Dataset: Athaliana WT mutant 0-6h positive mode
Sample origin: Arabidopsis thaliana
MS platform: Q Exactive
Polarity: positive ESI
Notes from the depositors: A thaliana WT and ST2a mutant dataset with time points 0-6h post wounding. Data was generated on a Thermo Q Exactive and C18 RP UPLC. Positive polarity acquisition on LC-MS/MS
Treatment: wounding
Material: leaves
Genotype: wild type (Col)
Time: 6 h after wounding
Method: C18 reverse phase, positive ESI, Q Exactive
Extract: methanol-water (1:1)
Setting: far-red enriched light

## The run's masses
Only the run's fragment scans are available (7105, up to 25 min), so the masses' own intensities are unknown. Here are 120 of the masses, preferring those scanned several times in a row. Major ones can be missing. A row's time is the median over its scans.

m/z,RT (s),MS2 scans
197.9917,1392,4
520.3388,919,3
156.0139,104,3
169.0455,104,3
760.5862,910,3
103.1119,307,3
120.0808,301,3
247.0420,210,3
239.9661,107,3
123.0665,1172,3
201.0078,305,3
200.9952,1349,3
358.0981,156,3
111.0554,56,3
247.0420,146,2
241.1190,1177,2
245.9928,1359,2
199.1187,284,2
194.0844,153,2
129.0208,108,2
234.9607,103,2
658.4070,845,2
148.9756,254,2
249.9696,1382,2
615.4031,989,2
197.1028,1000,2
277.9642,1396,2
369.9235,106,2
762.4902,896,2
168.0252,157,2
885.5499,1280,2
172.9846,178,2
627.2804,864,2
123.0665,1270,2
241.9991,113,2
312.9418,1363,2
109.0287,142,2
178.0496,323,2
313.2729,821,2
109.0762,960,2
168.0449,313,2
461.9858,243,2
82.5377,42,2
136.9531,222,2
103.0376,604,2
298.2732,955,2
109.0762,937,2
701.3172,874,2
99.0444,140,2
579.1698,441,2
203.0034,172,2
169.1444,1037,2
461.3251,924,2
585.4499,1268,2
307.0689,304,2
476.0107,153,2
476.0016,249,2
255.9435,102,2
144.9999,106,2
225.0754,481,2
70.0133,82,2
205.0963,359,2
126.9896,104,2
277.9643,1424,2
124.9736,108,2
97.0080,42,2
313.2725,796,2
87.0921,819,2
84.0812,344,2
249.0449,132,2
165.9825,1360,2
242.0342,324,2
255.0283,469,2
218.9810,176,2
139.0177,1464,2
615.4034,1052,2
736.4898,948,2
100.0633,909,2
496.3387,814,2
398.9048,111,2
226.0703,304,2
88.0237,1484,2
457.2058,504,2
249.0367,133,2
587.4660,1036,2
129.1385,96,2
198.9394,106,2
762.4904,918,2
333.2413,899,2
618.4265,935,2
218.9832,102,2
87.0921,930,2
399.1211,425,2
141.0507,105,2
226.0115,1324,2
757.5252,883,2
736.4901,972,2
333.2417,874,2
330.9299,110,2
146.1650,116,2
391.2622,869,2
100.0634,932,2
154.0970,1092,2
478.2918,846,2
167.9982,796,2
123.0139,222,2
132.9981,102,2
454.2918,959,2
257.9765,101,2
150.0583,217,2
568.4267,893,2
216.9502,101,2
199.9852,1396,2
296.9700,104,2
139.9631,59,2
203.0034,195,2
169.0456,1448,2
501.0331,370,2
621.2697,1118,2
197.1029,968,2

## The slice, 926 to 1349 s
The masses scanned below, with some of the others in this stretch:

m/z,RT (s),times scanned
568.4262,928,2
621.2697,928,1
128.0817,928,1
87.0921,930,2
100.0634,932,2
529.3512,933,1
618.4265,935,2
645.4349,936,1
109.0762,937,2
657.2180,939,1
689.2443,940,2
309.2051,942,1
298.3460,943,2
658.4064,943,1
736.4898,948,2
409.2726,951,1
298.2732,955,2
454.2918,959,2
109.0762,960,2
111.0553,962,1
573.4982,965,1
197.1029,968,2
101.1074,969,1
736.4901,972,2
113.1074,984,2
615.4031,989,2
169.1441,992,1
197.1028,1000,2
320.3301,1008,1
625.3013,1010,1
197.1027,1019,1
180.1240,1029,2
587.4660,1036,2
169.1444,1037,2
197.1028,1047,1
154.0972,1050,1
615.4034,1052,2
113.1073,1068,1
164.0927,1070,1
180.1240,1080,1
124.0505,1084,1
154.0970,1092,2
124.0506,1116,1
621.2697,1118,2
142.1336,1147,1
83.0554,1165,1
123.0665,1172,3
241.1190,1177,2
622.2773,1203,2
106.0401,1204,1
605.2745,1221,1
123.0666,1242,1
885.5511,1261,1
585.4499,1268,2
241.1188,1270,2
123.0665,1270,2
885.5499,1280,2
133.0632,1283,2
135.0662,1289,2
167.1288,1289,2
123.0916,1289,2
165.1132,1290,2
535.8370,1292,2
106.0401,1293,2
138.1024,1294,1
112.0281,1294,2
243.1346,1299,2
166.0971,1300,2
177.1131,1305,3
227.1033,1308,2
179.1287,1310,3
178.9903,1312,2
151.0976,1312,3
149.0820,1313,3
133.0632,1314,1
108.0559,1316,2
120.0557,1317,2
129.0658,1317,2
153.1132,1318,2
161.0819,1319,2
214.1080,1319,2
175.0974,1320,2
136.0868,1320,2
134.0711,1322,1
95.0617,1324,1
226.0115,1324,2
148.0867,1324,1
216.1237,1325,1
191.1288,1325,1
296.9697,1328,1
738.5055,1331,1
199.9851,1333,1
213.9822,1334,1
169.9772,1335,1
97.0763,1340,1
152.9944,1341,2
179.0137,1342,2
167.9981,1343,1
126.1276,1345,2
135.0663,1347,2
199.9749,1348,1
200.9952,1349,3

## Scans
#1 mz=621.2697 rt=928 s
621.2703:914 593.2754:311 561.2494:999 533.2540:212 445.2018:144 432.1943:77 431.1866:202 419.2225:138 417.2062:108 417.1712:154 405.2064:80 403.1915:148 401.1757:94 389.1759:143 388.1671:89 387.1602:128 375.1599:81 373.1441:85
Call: C36H37N4O6+; most likely C36H36N4O6 as [M+H]+. No structure assigned. This scan alone may not settle the call.
Annotated peaks:
- 373.1441 = C24H21O4+
- 375.1599 = C24H23O4+
- 388.1671 = C23H22N3O3+
- 401.1757 = C26H25O4+
- 405.2064 = C26H29O4+
- 419.2225 = C27H31O4+
- 432.1943 = C25H26N3O4+ (C11H11NO2 lost)
- 445.2018 = C28H29O5+ (C8H8N4O lost)
- 561.2494 = C34H33N4O4+ (C2H4O2 lost)
- 621.2703 = C36H37N4O6+ precursor

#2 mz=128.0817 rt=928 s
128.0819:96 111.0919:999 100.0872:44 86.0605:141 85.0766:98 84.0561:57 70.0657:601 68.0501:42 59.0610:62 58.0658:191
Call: Ion formula probably C5H10N3O+.

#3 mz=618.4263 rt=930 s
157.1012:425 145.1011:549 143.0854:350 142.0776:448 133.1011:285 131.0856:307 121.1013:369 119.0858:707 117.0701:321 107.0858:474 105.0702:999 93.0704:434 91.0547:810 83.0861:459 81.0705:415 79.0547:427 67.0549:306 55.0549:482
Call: By mass alone: 157.1012 C12H13+, 145.1011 C11H13+, 143.0854 C11H11+, 133.1011 C10H13+, 131.0856 C10H11+, 121.1013 C9H13+, 119.0858 C9H11+, 117.0701 C9H9+, 107.0858 C8H11+, 105.0702 C8H9+, 93.0704 C7H9+, 91.0547 C7H7+, 83.0861 C6H11+, 81.0705 C6H9+, 79.0547 C6H7+, 67.0549 C5H7+, 55.0549 C4H7+. Formula candidates: C36H61NO5P+, score 0.16.

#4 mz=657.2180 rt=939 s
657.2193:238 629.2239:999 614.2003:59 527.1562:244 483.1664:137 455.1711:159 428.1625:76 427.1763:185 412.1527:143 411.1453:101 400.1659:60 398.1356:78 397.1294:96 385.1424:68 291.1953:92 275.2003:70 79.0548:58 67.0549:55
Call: By mass alone: 79.0548 C6H7+, 67.0549 C5H7+.

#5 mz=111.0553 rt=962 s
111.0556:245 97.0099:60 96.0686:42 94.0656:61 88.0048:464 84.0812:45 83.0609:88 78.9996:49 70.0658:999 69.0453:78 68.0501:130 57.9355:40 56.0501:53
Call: Ion formula probably C5H7N2O+. Another ion of the same compound would help confirm this.

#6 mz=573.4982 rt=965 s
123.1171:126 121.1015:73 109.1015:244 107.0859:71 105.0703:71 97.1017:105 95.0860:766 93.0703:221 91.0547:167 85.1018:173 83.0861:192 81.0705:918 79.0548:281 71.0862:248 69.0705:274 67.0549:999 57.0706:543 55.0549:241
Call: By mass alone: 123.1171 C9H15+, 121.1015 C9H13+, 109.1015 C8H13+, 107.0859 C8H11+, 105.0703 C8H9+, 97.1017 C7H13+, 95.0860 C7H11+, 93.0703 C7H9+, 91.0547 C7H7+, 85.1018 C6H13+, 83.0861 C6H11+, 81.0705 C6H9+, 79.0548 C6H7+, 71.0862 C5H11+, 69.0705 C5H9+, 67.0549 C5H7+, 57.0706 C4H9+, 55.0549 C4H7+.

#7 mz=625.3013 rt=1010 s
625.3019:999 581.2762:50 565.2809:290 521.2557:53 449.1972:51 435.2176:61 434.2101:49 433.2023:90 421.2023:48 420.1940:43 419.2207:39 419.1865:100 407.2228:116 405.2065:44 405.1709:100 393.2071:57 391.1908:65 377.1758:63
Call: Formula candidates: C35H45O10+, score 0.68. The first would be C35H44O10 as [M+H]+. Under C35H45O10+: assigned ions: 581.2762 C33H41O9+, 565.2809 C33H41O8+, 521.2557 C31H37O7+, 449.1972 C27H29O6+, 435.2176 C27H31O5+, 433.2023 C27H29O5+, 421.2023 C26H29O5+, 419.1865 C26H27O5+, 407.2228 C26H31O4+, 405.2065 C26H29O4+, 405.1709 C25H25O5+, 393.2071 C25H29O4+, 391.1908 C25H27O4+, 377.1758 C24H25O4+.

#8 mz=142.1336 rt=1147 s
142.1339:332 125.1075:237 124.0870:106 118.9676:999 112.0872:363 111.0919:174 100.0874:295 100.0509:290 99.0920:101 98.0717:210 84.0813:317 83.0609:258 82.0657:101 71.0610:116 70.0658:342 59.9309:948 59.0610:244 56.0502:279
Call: The ion is C7H16N3+.
Annotated peaks:
- 56.0502 = C3H6N+ (C4H10N2 lost)
- 59.0610 = C2H7N2+ (C5H9N lost)
- 70.0658 = C4H8N+ (C3H8N2 lost)
- 71.0610 = C3H7N2+ (C4H9N lost)
- 82.0657 = C5H8N+ (C2H8N2 lost)
- 83.0609 = C4H7N2+ (C3H9N lost)
- 84.0813 = C5H10N+ (C2H6N2 lost)
- 98.0717 = C4H8N3+ (C3H8 lost)
- 99.0920 = C5H11N2+ (C2H5N lost)
- 100.0874 = C4H10N3+ (C3H6 lost)
- 111.0919 = C6H11N2+ (CH5N lost)
- 112.0872 = C5H10N3+ (C2H6 lost)
- 125.1075 = C7H13N2+ (NH3 lost)
- 142.1339 = C7H16N3+ precursor

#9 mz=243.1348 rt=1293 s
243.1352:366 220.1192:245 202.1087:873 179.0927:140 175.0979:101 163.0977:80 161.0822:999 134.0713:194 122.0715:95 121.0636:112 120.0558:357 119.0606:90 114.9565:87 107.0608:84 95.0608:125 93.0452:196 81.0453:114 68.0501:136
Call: The ion is C12H15N6+. Another ion of the same compound would help confirm this.
Annotated peaks:
- 68.0501 = C4H6N+ (C8H9N5 lost)
- 81.0453 = C4H5N2+ (C8H10N4 lost)
- 93.0452 = C5H5N2+ (C7H10N4 lost)
- 95.0608 = C5H7N2+ (C7H8N4 lost)
- 107.0608 = C6H7N2+ (C6H8N4 lost)
- 119.0606 = C7H7N2+ (C5H8N4 lost)
- 120.0558 = C6H6N3+ (C6H9N3 lost)
- 121.0636 = C6H7N3+•
- 122.0715 = C6H8N3+ (C6H7N3 lost)
- 134.0713 = C7H8N3+ (C5H7N3 lost)
- 161.0822 = C8H9N4+ (C4H6N2 lost)
- 163.0977 = C8H11N4+ (C4H4N2 lost)
- 175.0979 = C9H11N4+ (C3H4N2 lost)
- 202.1087 = C10H12N5+ (C2H3N lost)
- 243.1352 = C12H15N6+ precursor

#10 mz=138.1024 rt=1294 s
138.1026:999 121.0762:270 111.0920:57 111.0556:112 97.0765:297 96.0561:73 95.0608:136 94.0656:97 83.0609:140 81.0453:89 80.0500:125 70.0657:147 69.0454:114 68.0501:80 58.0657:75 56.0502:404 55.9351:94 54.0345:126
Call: The ion is C7H12N3+.
Annotated peaks:
- 54.0345 = C3H4N+ (C4H8N2 lost)
- 56.0502 = C3H6N+ (C4H6N2 lost)
- 58.0657 = C3H8N+ (C4H4N2 lost)
- 68.0501 = C4H6N+ (C3H6N2 lost)
- 69.0454 = C3H5N2+ (C4H7N lost)
- 70.0657 = C4H8N+ (C3H4N2 lost)
- 80.0500 = C5H6N+ (C2H6N2 lost)
- 81.0453 = C4H5N2+ (C3H7N lost)
- 83.0609 = C4H7N2+ (C3H5N lost)
- 94.0656 = C6H8N+ (CH4N2 lost)
- 95.0608 = C5H7N2+ (C2H5N lost)
- 96.0561 = C4H6N3+ (C3H6 lost)
- 97.0765 = C5H9N2+ (C2H3N lost)
- 111.0920 = C6H11N2+ (HCN lost)
- 121.0762 = C7H9N2+ (NH3 lost)
- 138.1026 = C7H12N3+ precursor

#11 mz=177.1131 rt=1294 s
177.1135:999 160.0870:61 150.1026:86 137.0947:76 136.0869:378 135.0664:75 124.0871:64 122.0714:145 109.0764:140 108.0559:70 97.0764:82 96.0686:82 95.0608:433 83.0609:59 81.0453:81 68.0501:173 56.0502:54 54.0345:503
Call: The ion is C9H13N4+.
Annotated peaks:
- 54.0345 = C3H4N+ (C6H9N3 lost)
- 56.0502 = C3H6N+ (C6H7N3 lost)
- 68.0501 = C4H6N+ (C5H7N3 lost)
- 81.0453 = C4H5N2+ (C5H8N2 lost)
- 83.0609 = C4H7N2+ (C5H6N2 lost)
- 95.0608 = C5H7N2+ (C4H6N2 lost)
- 97.0764 = C5H9N2+ (C4H4N2 lost)
- 108.0559 = C5H6N3+ (C4H7N lost)
- 109.0764 = C6H9N2+ (C3H4N2 lost)
- 122.0714 = C6H8N3+ (C3H5N lost)
- 124.0871 = C6H10N3+ (C3H3N lost)
- 135.0664 = C6H7N4+ (C3H6 lost)
- 136.0869 = C7H10N3+ (C2H3N lost)
- 137.0947 = C7H11N3+•
- 150.1026 = C8H12N3+ (HCN lost)
- 160.0870 = C9H10N3+ (NH3 lost)
- 177.1135 = C9H13N4+ precursor

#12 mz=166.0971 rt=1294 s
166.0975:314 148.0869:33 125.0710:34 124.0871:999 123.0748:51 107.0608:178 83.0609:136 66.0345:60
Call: C8H12N3O+; most likely C8H11N3O as [M+H]+. No structure assigned.
Structure candidates for C8H11N3O [M+H]+, most likely first:
- N-(2,5-dimethylpyrimidin-4-yl)acetamide, CC(=O)Nc1nc(C)ncc1C (in silico), p=0.07
- CC(=O)Nc1cnc(C)nc1C (in silico), p=0.04
- other, p=0.89
Annotated peaks:
- 66.0345 = C4H4N+ (C4H8N2O lost)
- 83.0609 = C4H7N2+ (C4H5NO lost)
- 107.0608 = C6H7N2+ (C2H5NO lost)
- 124.0871 = C6H10N3+ (C2H2O lost)
- 166.0975 = C8H12N3O+ precursor

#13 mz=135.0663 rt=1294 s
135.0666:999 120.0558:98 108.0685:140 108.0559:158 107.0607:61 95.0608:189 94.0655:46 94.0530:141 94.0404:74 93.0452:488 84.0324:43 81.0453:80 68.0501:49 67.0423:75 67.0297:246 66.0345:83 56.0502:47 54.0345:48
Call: The ion is C6H7N4+.
Annotated peaks:
- 54.0345 = C3H4N+ (C3H3N3 lost)
- 66.0345 = C4H4N+ (C2H3N3 lost)
- 67.0297 = C3H3N2+ (C3H4N2 lost)
- 68.0501 = C4H6N+ (C2HN3 lost)
- 81.0453 = C4H5N2+ (C2H2N2 lost)
- 93.0452 = C5H5N2+ (CH2N2 lost)
- 94.0404 = C4H4N3+ (C2H3N lost)
- 94.0530 = C5H6N2+•
- 95.0608 = C5H7N2+ (CN2 lost)
- 108.0559 = C5H6N3+ (HCN lost)
- 135.0666 = C6H7N4+ precursor

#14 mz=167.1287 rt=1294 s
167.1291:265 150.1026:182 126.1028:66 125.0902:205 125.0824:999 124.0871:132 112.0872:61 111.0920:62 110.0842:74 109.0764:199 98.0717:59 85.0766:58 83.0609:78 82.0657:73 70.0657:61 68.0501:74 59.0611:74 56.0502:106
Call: The ion is C8H15N4+.
Annotated peaks:
- 56.0502 = C3H6N+ (C5H9N3 lost)
- 59.0611 = C2H7N2+ (C6H8N2 lost)
- 68.0501 = C4H6N+ (C4H9N3 lost)
- 70.0657 = C4H8N+ (C4H7N3 lost)
- 82.0657 = C5H8N+ (C3H7N3 lost)
- 83.0609 = C4H7N2+ (C4H8N2 lost)
- 85.0766 = C4H9N2+ (C4H6N2 lost)
- 98.0717 = C4H8N3+ (C4H7N lost)
- 109.0764 = C6H9N2+ (C2H6N2 lost)
- 111.0920 = C6H11N2+ (C2H4N2 lost)
- 112.0872 = C5H10N3+ (C3H5N lost)
- 124.0871 = C6H10N3+ (C2H5N lost)
- 125.0824 = C5H9N4+ (C3H6 lost)
- 126.1028 = C6H12N3+ (C2H3N lost)
- 150.1026 = C8H12N3+ (NH3 lost)
- 167.1291 = C8H15N4+ precursor

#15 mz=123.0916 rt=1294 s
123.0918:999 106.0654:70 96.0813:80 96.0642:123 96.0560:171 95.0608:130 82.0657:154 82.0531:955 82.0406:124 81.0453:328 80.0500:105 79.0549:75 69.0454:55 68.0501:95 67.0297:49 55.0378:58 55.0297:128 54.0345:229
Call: The ion is C7H11N2+.
Annotated peaks:
- 54.0345 = C3H4N+ (C4H7N lost)
- 55.0297 = C2H3N2+ (C5H8 lost)
- 67.0297 = C3H3N2+ (C4H8 lost)
- 68.0501 = C4H6N+ (C3H5N lost)
- 69.0454 = C3H5N2+ (C4H6 lost)
- 79.0549 = C6H7+ (CH4N2 lost)
- 80.0500 = C5H6N+ (C2H5N lost)
- 81.0453 = C4H5N2+ (C3H6 lost)
- 82.0657 = C5H8N+ (C2H3N lost)
- 95.0608 = C5H7N2+ (C2H4 lost)
- 96.0813 = C6H10N+ (HCN lost)
- 106.0654 = C7H8N+ (NH3 lost)
- 123.0918 = C7H11N2+ precursor

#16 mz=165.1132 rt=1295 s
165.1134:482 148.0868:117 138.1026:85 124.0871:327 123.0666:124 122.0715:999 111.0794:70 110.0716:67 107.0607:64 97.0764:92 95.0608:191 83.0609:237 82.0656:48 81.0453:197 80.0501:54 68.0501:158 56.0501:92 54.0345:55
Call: The ion is C8H13N4+.
Annotated peaks:
- 54.0345 = C3H4N+ (C5H9N3 lost)
- 56.0501 = C3H6N+ (C5H7N3 lost)
- 68.0501 = C4H6N+ (C4H7N3 lost)
- 80.0501 = C5H6N+ (C3H7N3 lost)
- 81.0453 = C4H5N2+ (C4H8N2 lost)
- 82.0656 = C5H8N+ (C3H5N3 lost)
- 83.0609 = C4H7N2+ (C4H6N2 lost)
- 95.0608 = C5H7N2+ (C3H6N2 lost)
- 97.0764 = C5H9N2+ (C3H4N2 lost)
- 107.0607 = C6H7N2+ (C2H6N2 lost)
- 110.0716 = C5H8N3+ (C3H5N lost)
- 122.0715 = C6H8N3+ (C2H5N lost)
- 123.0666 = C5H7N4+ (C3H6 lost)
- 124.0871 = C6H10N3+ (C2H3N lost)
- 138.1026 = C7H12N3+ (HCN lost)
- 148.0868 = C8H10N3+ (NH3 lost)
- 165.1134 = C8H13N4+ precursor

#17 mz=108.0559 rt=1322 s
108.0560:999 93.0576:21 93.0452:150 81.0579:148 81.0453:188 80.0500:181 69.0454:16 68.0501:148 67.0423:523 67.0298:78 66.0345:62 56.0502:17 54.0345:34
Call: C5H6N3+; most likely C5H5N3 as [M+H]+. No structure assigned.
Annotated peaks:
- 54.0345 = C3H4N+ (C2H2N2 lost)
- 66.0345 = C4H4N+ (CH2N2 lost)
- 67.0298 = C3H3N2+ (C2H3N lost)
- 68.0501 = C4H6N+ (CN2 lost)
- 81.0453 = C4H5N2+ (HCN lost)
- 108.0560 = C5H6N3+ precursor

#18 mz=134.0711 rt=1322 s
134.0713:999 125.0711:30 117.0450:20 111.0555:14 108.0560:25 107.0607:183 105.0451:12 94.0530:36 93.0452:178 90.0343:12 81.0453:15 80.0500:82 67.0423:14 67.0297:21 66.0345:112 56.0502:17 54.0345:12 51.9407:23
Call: The ion is C7H8N3+.
Annotated peaks:
- 54.0345 = C3H4N+ (C4H4N2 lost)
- 56.0502 = C3H6N+ (C4H2N2 lost)
- 66.0345 = C4H4N+ (C3H4N2 lost)
- 67.0297 = C3H3N2+ (C4H5N lost)
- 80.0500 = C5H6N+ (C2H2N2 lost)
- 81.0453 = C4H5N2+ (C3H3N lost)
- 90.0343 = C6H4N+ (CH4N2 lost)
- 93.0452 = C5H5N2+ (C2H3N lost)
- 94.0530 = C5H6N2+•
- 105.0451 = C6H5N2+ (CH3N lost)
- 107.0607 = C6H7N2+ (HCN lost)
- 108.0560 = C5H6N3+ (C2H2 lost)
- 117.0450 = C7H5N2+ (NH3 lost)
- 134.0713 = C7H8N3+ precursor

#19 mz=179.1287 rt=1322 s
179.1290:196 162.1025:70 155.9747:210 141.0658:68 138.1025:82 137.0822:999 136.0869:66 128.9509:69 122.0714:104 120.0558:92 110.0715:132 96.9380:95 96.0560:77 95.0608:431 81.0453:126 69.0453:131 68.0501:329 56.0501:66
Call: The ion is C9H15N4+.
Annotated peaks:
- 56.0501 = C3H6N+ (C6H9N3 lost)
- 68.0501 = C4H6N+ (C5H9N3 lost)
- 69.0453 = C3H5N2+ (C6H10N2 lost)
- 81.0453 = C4H5N2+ (C5H10N2 lost)
- 95.0608 = C5H7N2+ (C4H8N2 lost)
- 96.0560 = C4H6N3+ (C5H9N lost)
- 110.0715 = C5H8N3+ (C4H7N lost)
- 120.0558 = C6H6N3+ (C3H9N lost)
- 122.0714 = C6H8N3+ (C3H7N lost)
- 136.0869 = C7H10N3+ (C2H5N lost)
- 137.0822 = C6H9N4+ (C3H6 lost)
- 138.1025 = C7H12N3+ (C2H3N lost)
- 162.1025 = C9H12N3+ (NH3 lost)
- 179.1290 = C9H15N4+ precursor

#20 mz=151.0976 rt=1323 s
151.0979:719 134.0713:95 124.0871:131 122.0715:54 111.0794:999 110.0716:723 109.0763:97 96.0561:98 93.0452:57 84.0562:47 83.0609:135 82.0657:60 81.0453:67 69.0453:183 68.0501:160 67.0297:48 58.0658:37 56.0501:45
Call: The ion is C7H11N4+.
Annotated peaks:
- 56.0501 = C3H6N+ (C4H5N3 lost)
- 67.0297 = C3H3N2+ (C4H8N2 lost)
- 68.0501 = C4H6N+ (C3H5N3 lost)
- 69.0453 = C3H5N2+ (C4H6N2 lost)
- 81.0453 = C4H5N2+ (C3H6N2 lost)
- 82.0657 = C5H8N+ (C2H3N3 lost)
- 83.0609 = C4H7N2+ (C3H4N2 lost)
- 84.0562 = C3H6N3+ (C4H5N lost)
- 93.0452 = C5H5N2+ (C2H6N2 lost)
- 96.0561 = C4H6N3+ (C3H5N lost)
- 109.0763 = C6H9N2+ (CH2N2 lost)
- 110.0716 = C5H8N3+ (C2H3N lost)
- 122.0715 = C6H8N3+ (CH3N lost)
- 124.0871 = C6H10N3+ (HCN lost)
- 134.0713 = C7H8N3+ (NH3 lost)
- 151.0979 = C7H11N4+ precursor

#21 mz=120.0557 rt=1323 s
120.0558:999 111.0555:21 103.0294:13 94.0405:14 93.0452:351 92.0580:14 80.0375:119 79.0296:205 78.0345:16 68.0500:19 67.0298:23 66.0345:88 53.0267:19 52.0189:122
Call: The ion is C6H6N3+.
Annotated peaks:
- 52.0189 = C3H2N+ (C3H4N2 lost)
- 66.0345 = C4H4N+ (C2H2N2 lost)
- 67.0298 = C3H3N2+ (C3H3N lost)
- 78.0345 = C5H4N+ (CH2N2 lost)
- 79.0296 = C4H3N2+ (C2H3N lost)
- 80.0375 = C4H4N2+•
- 93.0452 = C5H5N2+ (HCN lost)
- 120.0558 = C6H6N3+ precursor

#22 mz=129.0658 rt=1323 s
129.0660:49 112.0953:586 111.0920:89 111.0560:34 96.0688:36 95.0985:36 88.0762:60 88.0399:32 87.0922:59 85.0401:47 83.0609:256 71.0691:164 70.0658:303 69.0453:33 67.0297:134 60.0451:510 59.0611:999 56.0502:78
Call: The ion is C5H9N2O2+.
Annotated peaks:
- 56.0502 = C3H6N+ (C2H3NO2 lost)
- 59.0611 = C2H7N2+ (C3H2O2 lost)
- 60.0451 = C2H6NO+ (C3H3NO lost)
- 67.0297 = C3H3N2+ (C2H6O2 lost)
- 70.0658 = C4H8N+ (CHNO2 lost)
- 83.0609 = C4H7N2+ (CH2O2 lost)
- 85.0401 = C3H5N2O+ (C2H4O lost)
- 129.0660 = C5H9N2O2+ precursor

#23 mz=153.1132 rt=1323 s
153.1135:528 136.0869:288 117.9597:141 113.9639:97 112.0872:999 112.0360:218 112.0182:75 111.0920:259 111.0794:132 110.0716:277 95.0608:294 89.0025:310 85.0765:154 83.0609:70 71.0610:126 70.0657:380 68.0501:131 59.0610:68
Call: The ion is C7H13N4+.
Annotated peaks:
- 59.0610 = C2H7N2+ (C5H6N2 lost)
- 68.0501 = C4H6N+ (C3H7N3 lost)
- 70.0657 = C4H8N+ (C3H5N3 lost)
- 71.0610 = C3H7N2+ (C4H6N2 lost)
- 83.0609 = C4H7N2+ (C3H6N2 lost)
- 85.0765 = C4H9N2+ (C3H4N2 lost)
- 95.0608 = C5H7N2+ (C2H6N2 lost)
- 110.0716 = C5H8N3+ (C2H5N lost)
- 111.0920 = C6H11N2+ (CH2N2 lost)
- 112.0872 = C5H10N3+ (C2H3N lost)
- 136.0869 = C7H10N3+ (NH3 lost)
- 153.1135 = C7H13N4+ precursor

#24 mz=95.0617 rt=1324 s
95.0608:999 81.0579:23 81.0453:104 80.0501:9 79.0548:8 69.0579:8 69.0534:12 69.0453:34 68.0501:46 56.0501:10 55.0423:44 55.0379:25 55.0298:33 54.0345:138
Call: The ion is C5H7N2+.
Annotated peaks:
- 54.0345 = C3H4N+ (C2H3N lost)
- 55.0298 = C2H3N2+ (C3H4 lost)
- 56.0501 = C3H6N+ (C2HN lost)
- 68.0501 = C4H6N+ (HCN lost)
- 69.0453 = C3H5N2+ (C2H2 lost)
- 81.0453 = C4H5N2+ (CH2 lost)
- 95.0608 = C5H7N2+ precursor

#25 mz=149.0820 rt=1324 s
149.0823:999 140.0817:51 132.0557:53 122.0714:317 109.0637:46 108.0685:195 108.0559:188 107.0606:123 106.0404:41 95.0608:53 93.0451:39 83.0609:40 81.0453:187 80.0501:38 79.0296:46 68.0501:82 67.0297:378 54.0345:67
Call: The ion is C7H9N4+.
Annotated peaks:
- 54.0345 = C3H4N+ (C4H5N3 lost)
- 67.0297 = C3H3N2+ (C4H6N2 lost)
- 68.0501 = C4H6N+ (C3H3N3 lost)
- 79.0296 = C4H3N2+ (C3H6N2 lost)
- 80.0501 = C5H6N+ (C2H3N3 lost)
- 81.0453 = C4H5N2+ (C3H4N2 lost)
- 83.0609 = C4H7N2+ (C3H2N2 lost)
- 93.0451 = C5H5N2+ (C2H4N2 lost)
- 95.0608 = C5H7N2+ (C2H2N2 lost)
- 106.0404 = C5H4N3+ (C2H5N lost)
- 107.0606 = C6H7N2+ (CH2N2 lost)
- 108.0559 = C5H6N3+ (C2H3N lost)
- 108.0685 = C6H8N2+•
- 109.0637 = C5H7N3+•
- 122.0714 = C6H8N3+ (HCN lost)
- 132.0557 = C7H6N3+ (NH3 lost)
- 149.0823 = C7H9N4+ precursor

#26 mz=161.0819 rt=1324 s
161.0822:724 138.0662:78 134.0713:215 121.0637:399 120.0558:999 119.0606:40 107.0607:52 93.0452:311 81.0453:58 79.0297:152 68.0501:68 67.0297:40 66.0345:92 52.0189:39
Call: The ion is C8H9N4+.
Annotated peaks:
- 66.0345 = C4H4N+ (C4H5N3 lost)
- 68.0501 = C4H6N+ (C4H3N3 lost)
- 79.0297 = C4H3N2+ (C4H6N2 lost)
- 81.0453 = C4H5N2+ (C4H4N2 lost)
- 93.0452 = C5H5N2+ (C3H4N2 lost)
- 107.0607 = C6H7N2+ (C2H2N2 lost)
- 120.0558 = C6H6N3+ (C2H3N lost)
- 121.0637 = C6H7N3+•
- 134.0713 = C7H8N3+ (HCN lost)
- 161.0822 = C8H9N4+ precursor

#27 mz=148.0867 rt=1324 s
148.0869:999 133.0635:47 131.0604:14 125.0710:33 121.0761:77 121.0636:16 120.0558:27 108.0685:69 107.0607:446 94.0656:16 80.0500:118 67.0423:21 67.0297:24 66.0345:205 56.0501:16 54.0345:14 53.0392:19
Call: The ion is C8H10N3+.
Annotated peaks:
- 53.0392 = C4H5+ (C4H5N3 lost)
- 66.0345 = C4H4N+ (C4H6N2 lost)
- 67.0297 = C3H3N2+ (C5H7N lost)
- 80.0500 = C5H6N+ (C3H4N2 lost)
- 107.0607 = C6H7N2+ (C2H3N lost)
- 108.0685 = C6H8N2+•
- 120.0558 = C6H6N3+ (C2H4 lost)
- 121.0761 = C7H9N2+ (HCN lost)
- 133.0635 = C7H7N3+•
- 148.0869 = C8H10N3+ precursor

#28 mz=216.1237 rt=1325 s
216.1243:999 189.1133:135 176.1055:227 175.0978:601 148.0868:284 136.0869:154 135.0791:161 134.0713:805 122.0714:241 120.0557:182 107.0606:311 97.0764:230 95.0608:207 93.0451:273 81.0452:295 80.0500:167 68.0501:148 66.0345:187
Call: The ion is C11H14N5+.
Annotated peaks:
- 66.0345 = C4H4N+ (C7H10N4 lost)
- 68.0501 = C4H6N+ (C7H8N4 lost)
- 80.0500 = C5H6N+ (C6H8N4 lost)
- 81.0452 = C4H5N2+ (C7H9N3 lost)
- 93.0451 = C5H5N2+ (C6H9N3 lost)
- 95.0608 = C5H7N2+ (C6H7N3 lost)
- 97.0764 = C5H9N2+ (C6H5N3 lost)
- 107.0606 = C6H7N2+ (C5H7N3 lost)
- 120.0557 = C6H6N3+ (C5H8N2 lost)
- 122.0714 = C6H8N3+ (C5H6N2 lost)
- 134.0713 = C7H8N3+ (C4H6N2 lost)
- 135.0791 = C7H9N3+•
- 136.0869 = C7H10N3+ (C4H4N2 lost)
- 148.0868 = C8H10N3+ (C3H4N2 lost)
- 175.0978 = C9H11N4+ (C2H3N lost)
- 176.1055 = C9H12N4+•
- 189.1133 = C10H13N4+ (HCN lost)
- 216.1243 = C11H14N5+ precursor

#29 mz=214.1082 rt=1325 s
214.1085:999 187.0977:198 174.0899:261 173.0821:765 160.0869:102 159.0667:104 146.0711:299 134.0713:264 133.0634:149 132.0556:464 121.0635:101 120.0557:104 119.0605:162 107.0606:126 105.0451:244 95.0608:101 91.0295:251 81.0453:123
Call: The ion is C11H12N5+.
Annotated peaks:
- 81.0453 = C4H5N2+ (C7H7N3 lost)
- 91.0295 = C5H3N2+ (C6H9N3 lost)
- 95.0608 = C5H7N2+ (C6H5N3 lost)
- 105.0451 = C6H5N2+ (C5H7N3 lost)
- 107.0606 = C6H7N2+ (C5H5N3 lost)
- 119.0605 = C7H7N2+ (C4H5N3 lost)
- 120.0557 = C6H6N3+ (C5H6N2 lost)
- 121.0635 = C6H7N3+•
- 132.0556 = C7H6N3+ (C4H6N2 lost)
- 133.0634 = C7H7N3+•
- 134.0713 = C7H8N3+ (C4H4N2 lost)
- 146.0711 = C8H8N3+ (C3H4N2 lost)
- 159.0667 = C8H7N4+ (C3H5N lost)
- 160.0869 = C9H10N3+ (C2H2N2 lost)
- 173.0821 = C9H9N4+ (C2H3N lost)
- 174.0899 = C9H10N4+•
- 187.0977 = C10H11N4+ (HCN lost)
- 214.1085 = C11H12N5+ precursor

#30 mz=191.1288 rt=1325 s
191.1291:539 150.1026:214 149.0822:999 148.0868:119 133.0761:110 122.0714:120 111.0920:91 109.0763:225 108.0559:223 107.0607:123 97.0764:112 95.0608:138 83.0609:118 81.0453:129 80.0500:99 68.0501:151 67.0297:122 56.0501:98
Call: The ion is C10H15N4+.
Annotated peaks:
- 56.0501 = C3H6N+ (C7H9N3 lost)
- 67.0297 = C3H3N2+ (C7H12N2 lost)
- 68.0501 = C4H6N+ (C6H9N3 lost)
- 80.0500 = C5H6N+ (C5H9N3 lost)
- 81.0453 = C4H5N2+ (C6H10N2 lost)
- 83.0609 = C4H7N2+ (C6H8N2 lost)
- 95.0608 = C5H7N2+ (C5H8N2 lost)
- 97.0764 = C5H9N2+ (C5H6N2 lost)
- 107.0607 = C6H7N2+ (C4H8N2 lost)
- 108.0559 = C5H6N3+ (C5H9N lost)
- 109.0763 = C6H9N2+ (C4H6N2 lost)
- 111.0920 = C6H11N2+ (C4H4N2 lost)
- 122.0714 = C6H8N3+ (C4H7N lost)
- 133.0761 = C8H9N2+ (C2H6N2 lost)
- 148.0868 = C8H10N3+ (C2H5N lost)
- 149.0822 = C7H9N4+ (C3H6 lost)
- 150.1026 = C8H12N3+ (C2H3N lost)
- 191.1291 = C10H15N4+ precursor

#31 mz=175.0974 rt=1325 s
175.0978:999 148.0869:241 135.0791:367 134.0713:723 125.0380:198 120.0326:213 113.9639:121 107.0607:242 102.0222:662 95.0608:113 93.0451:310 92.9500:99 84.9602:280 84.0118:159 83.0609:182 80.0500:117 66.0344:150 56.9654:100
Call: The ion is C9H11N4+.
Annotated peaks:
- 66.0344 = C4H4N+ (C5H7N3 lost)
- 80.0500 = C5H6N+ (C4H5N3 lost)
- 83.0609 = C4H7N2+ (C5H4N2 lost)
- 93.0451 = C5H5N2+ (C4H6N2 lost)
- 95.0608 = C5H7N2+ (C4H4N2 lost)
- 107.0607 = C6H7N2+ (C3H4N2 lost)
- 134.0713 = C7H8N3+ (C2H3N lost)
- 135.0791 = C7H9N3+•
- 148.0869 = C8H10N3+ (HCN lost)
- 175.0978 = C9H11N4+ precursor

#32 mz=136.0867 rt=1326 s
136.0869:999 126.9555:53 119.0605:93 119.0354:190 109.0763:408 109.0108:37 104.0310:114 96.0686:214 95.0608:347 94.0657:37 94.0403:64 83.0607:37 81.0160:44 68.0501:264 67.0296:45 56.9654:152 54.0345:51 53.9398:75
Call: The ion is C7H10N3+.
Annotated peaks:
- 54.0345 = C3H4N+ (C4H6N2 lost)
- 67.0296 = C3H3N2+ (C4H7N lost)
- 68.0501 = C4H6N+ (C3H4N2 lost)
- 83.0607 = C4H7N2+ (C3H3N lost)
- 94.0403 = C4H4N3+ (C3H6 lost)
- 94.0657 = C6H8N+ (CH2N2 lost)
- 95.0608 = C5H7N2+ (C2H3N lost)
- 109.0763 = C6H9N2+ (HCN lost)
- 119.0605 = C7H7N2+ (NH3 lost)
- 136.0869 = C7H10N3+ precursor

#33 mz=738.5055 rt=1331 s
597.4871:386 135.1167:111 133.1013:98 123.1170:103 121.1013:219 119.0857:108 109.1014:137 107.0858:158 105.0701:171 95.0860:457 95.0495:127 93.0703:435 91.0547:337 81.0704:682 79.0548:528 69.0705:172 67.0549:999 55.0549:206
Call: [M+H]+ of PE 36:5, C41H72NO8P (rule-based lipid annotation).
Annotated peaks:
- 55.0549 = C4H7+
- 67.0549 = C5H7+
- 69.0705 = C5H9+
- 79.0548 = C6H7+
- 81.0704 = C6H9+
- 91.0547 = C7H7+
- 93.0703 = C7H9+
- 95.0495 = C6H7O+
- 95.0860 = C7H11+
- 105.0701 = C8H9+
- 107.0858 = C8H11+
- 109.1014 = C8H13+
- 119.0857 = C9H11+
- 121.1013 = C9H13+
- 123.1170 = C9H15+
- 133.1013 = C10H13+
- 135.1167 = C10H15+

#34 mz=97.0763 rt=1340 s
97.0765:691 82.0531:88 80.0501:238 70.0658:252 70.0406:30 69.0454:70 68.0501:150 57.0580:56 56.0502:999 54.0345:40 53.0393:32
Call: The ion is C5H9N2+.
Annotated peaks:
- 54.0345 = C3H4N+ (C2H5N lost)
- 56.0502 = C3H6N+ (C2H3N lost)
- 68.0501 = C4H6N+ (CH3N lost)
- 69.0454 = C3H5N2+ (C2H4 lost)
- 70.0658 = C4H8N+ (HCN lost)
- 80.0501 = C5H6N+ (NH3 lost)
- 97.0765 = C5H9N2+ precursor

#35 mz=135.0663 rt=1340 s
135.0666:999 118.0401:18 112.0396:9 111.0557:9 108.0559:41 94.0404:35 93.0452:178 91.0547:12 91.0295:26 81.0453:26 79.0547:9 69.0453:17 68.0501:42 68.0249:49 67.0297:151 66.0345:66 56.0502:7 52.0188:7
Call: C6H7N4+; most likely C6H6N4 as [M+H]+. No structure assigned.
Structure candidates for C6H6N4 [M+H]+, most likely first:
- (4-methylpyrimidin-2-yl)cyanamide, Cc1ccnc(NC#N)n1, p=0.13
- 2,5-dimethylimidazo[4,5-d]imidazole, CC1=NC2=NC(C)=NC2=N1, p=0.04
- other, p=0.83
Annotated peaks:
- 66.0345 = C4H4N+ (C2H3N3 lost)
- 67.0297 = C3H3N2+ (C3H4N2 lost)
- 68.0501 = C4H6N+ (C2HN3 lost)
- 69.0453 = C3H5N2+ (C3H2N2 lost)
- 81.0453 = C4H5N2+ (C2H2N2 lost)
- 91.0295 = C5H3N2+ (CH4N2 lost)
- 93.0452 = C5H5N2+ (CH2N2 lost)
- 94.0404 = C4H4N3+ (C2H3N lost)
- 108.0559 = C5H6N3+ (HCN lost)
- 118.0401 = C6H4N3+ (NH3 lost)
- 135.0666 = C6H7N4+ precursor

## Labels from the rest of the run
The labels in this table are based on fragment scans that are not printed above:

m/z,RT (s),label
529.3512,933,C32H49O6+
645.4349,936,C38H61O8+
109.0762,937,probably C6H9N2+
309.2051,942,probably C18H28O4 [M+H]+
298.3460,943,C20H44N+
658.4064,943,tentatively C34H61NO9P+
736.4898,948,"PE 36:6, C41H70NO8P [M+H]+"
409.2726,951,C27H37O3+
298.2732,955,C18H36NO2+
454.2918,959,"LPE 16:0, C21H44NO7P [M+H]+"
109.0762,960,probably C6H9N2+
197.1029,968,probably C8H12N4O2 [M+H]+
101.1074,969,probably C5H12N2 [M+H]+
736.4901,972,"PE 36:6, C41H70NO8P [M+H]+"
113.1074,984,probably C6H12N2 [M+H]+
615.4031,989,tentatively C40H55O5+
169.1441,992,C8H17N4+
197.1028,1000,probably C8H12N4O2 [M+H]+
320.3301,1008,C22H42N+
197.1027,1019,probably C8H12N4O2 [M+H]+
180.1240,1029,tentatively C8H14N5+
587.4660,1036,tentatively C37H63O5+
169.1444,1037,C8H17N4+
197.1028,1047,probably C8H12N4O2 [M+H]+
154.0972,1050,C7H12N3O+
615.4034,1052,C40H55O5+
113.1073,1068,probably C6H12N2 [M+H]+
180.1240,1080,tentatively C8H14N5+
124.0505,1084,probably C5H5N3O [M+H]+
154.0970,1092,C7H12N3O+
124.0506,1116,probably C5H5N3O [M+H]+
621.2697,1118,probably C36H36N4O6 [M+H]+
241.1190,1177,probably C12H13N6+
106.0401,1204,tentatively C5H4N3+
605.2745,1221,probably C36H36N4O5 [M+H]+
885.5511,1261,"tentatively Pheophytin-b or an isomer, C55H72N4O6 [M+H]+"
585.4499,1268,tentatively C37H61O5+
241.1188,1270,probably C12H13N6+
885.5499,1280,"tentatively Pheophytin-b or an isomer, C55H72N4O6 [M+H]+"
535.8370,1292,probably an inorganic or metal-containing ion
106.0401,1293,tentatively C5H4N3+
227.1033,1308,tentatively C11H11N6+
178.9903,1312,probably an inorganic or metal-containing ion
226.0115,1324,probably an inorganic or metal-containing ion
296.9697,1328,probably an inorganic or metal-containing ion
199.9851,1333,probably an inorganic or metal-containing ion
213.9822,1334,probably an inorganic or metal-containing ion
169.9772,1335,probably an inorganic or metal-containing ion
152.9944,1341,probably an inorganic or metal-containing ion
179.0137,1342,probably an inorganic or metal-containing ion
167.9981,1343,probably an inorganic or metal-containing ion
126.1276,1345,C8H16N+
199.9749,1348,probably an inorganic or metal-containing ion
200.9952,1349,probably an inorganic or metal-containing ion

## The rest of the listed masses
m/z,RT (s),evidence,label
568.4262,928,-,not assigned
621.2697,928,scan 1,probably C36H36N4O6 [M+H]+
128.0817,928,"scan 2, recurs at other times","tentatively C5H10N3O+ (perhaps background, or a peak's tail)"
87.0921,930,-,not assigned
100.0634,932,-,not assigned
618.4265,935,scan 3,not assigned
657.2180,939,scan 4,not assigned
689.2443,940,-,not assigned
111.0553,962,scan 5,tentatively C5H7N2O+
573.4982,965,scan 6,not assigned
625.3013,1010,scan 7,not assigned
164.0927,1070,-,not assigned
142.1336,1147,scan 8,C7H16N3+
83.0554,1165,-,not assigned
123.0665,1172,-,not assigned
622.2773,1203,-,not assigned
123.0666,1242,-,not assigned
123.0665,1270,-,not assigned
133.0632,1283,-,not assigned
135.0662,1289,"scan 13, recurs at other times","C6H7N4+ (perhaps background, or a peak's tail)"
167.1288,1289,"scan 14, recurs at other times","C8H15N4+ (perhaps background, or a peak's tail)"
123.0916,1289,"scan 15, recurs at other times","C7H11N2+ (perhaps background, or a peak's tail)"
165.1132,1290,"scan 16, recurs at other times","C8H13N4+ (perhaps background, or a peak's tail)"
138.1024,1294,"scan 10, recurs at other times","C7H12N3+ (perhaps background, or a peak's tail)"
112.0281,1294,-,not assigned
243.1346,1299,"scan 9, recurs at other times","probably C12H15N6+ (perhaps background, or a peak's tail)"
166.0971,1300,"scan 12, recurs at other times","probably C8H11N3O [M+H]+ (perhaps background, or a peak's tail)"
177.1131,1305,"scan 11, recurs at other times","C9H13N4+ (perhaps background, or a peak's tail)"
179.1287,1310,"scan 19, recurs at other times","C9H15N4+ (perhaps background, or a peak's tail)"
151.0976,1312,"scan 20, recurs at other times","C7H11N4+ (perhaps background, or a peak's tail)"
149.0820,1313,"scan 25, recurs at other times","C7H9N4+ (perhaps background, or a peak's tail)"
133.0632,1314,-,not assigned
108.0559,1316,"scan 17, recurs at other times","probably C5H5N3 [M+H]+ (perhaps background, or a peak's tail)"
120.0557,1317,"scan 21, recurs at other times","C6H6N3+ (perhaps background, or a peak's tail)"
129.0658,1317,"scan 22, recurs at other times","C5H9N2O2+ (perhaps background, or a peak's tail)"
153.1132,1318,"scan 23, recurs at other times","C7H13N4+ (perhaps background, or a peak's tail)"
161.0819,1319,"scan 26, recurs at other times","C8H9N4+ (perhaps background, or a peak's tail)"
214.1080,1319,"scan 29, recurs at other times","C11H12N5+ (perhaps background, or a peak's tail)"
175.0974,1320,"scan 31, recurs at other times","C9H11N4+ (perhaps background, or a peak's tail)"
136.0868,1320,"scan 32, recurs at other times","C7H10N3+ (perhaps background, or a peak's tail)"
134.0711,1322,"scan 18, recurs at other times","C7H8N3+ (perhaps background, or a peak's tail)"
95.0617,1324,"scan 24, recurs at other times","C5H7N2+ (perhaps background, or a peak's tail)"
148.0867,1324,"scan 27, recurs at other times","C8H10N3+ (perhaps background, or a peak's tail)"
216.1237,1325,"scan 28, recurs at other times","C11H14N5+ (perhaps background, or a peak's tail)"
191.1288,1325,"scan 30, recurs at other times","C10H15N4+ (perhaps background, or a peak's tail)"
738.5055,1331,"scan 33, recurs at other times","PE 36:5, C41H72NO8P [M+H]+ (perhaps background, or a peak's tail)"
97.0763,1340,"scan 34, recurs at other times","C5H9N2+ (perhaps background, or a peak's tail)"
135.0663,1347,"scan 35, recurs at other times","probably C6H6N4 [M+H]+ (perhaps background, or a peak's tail)"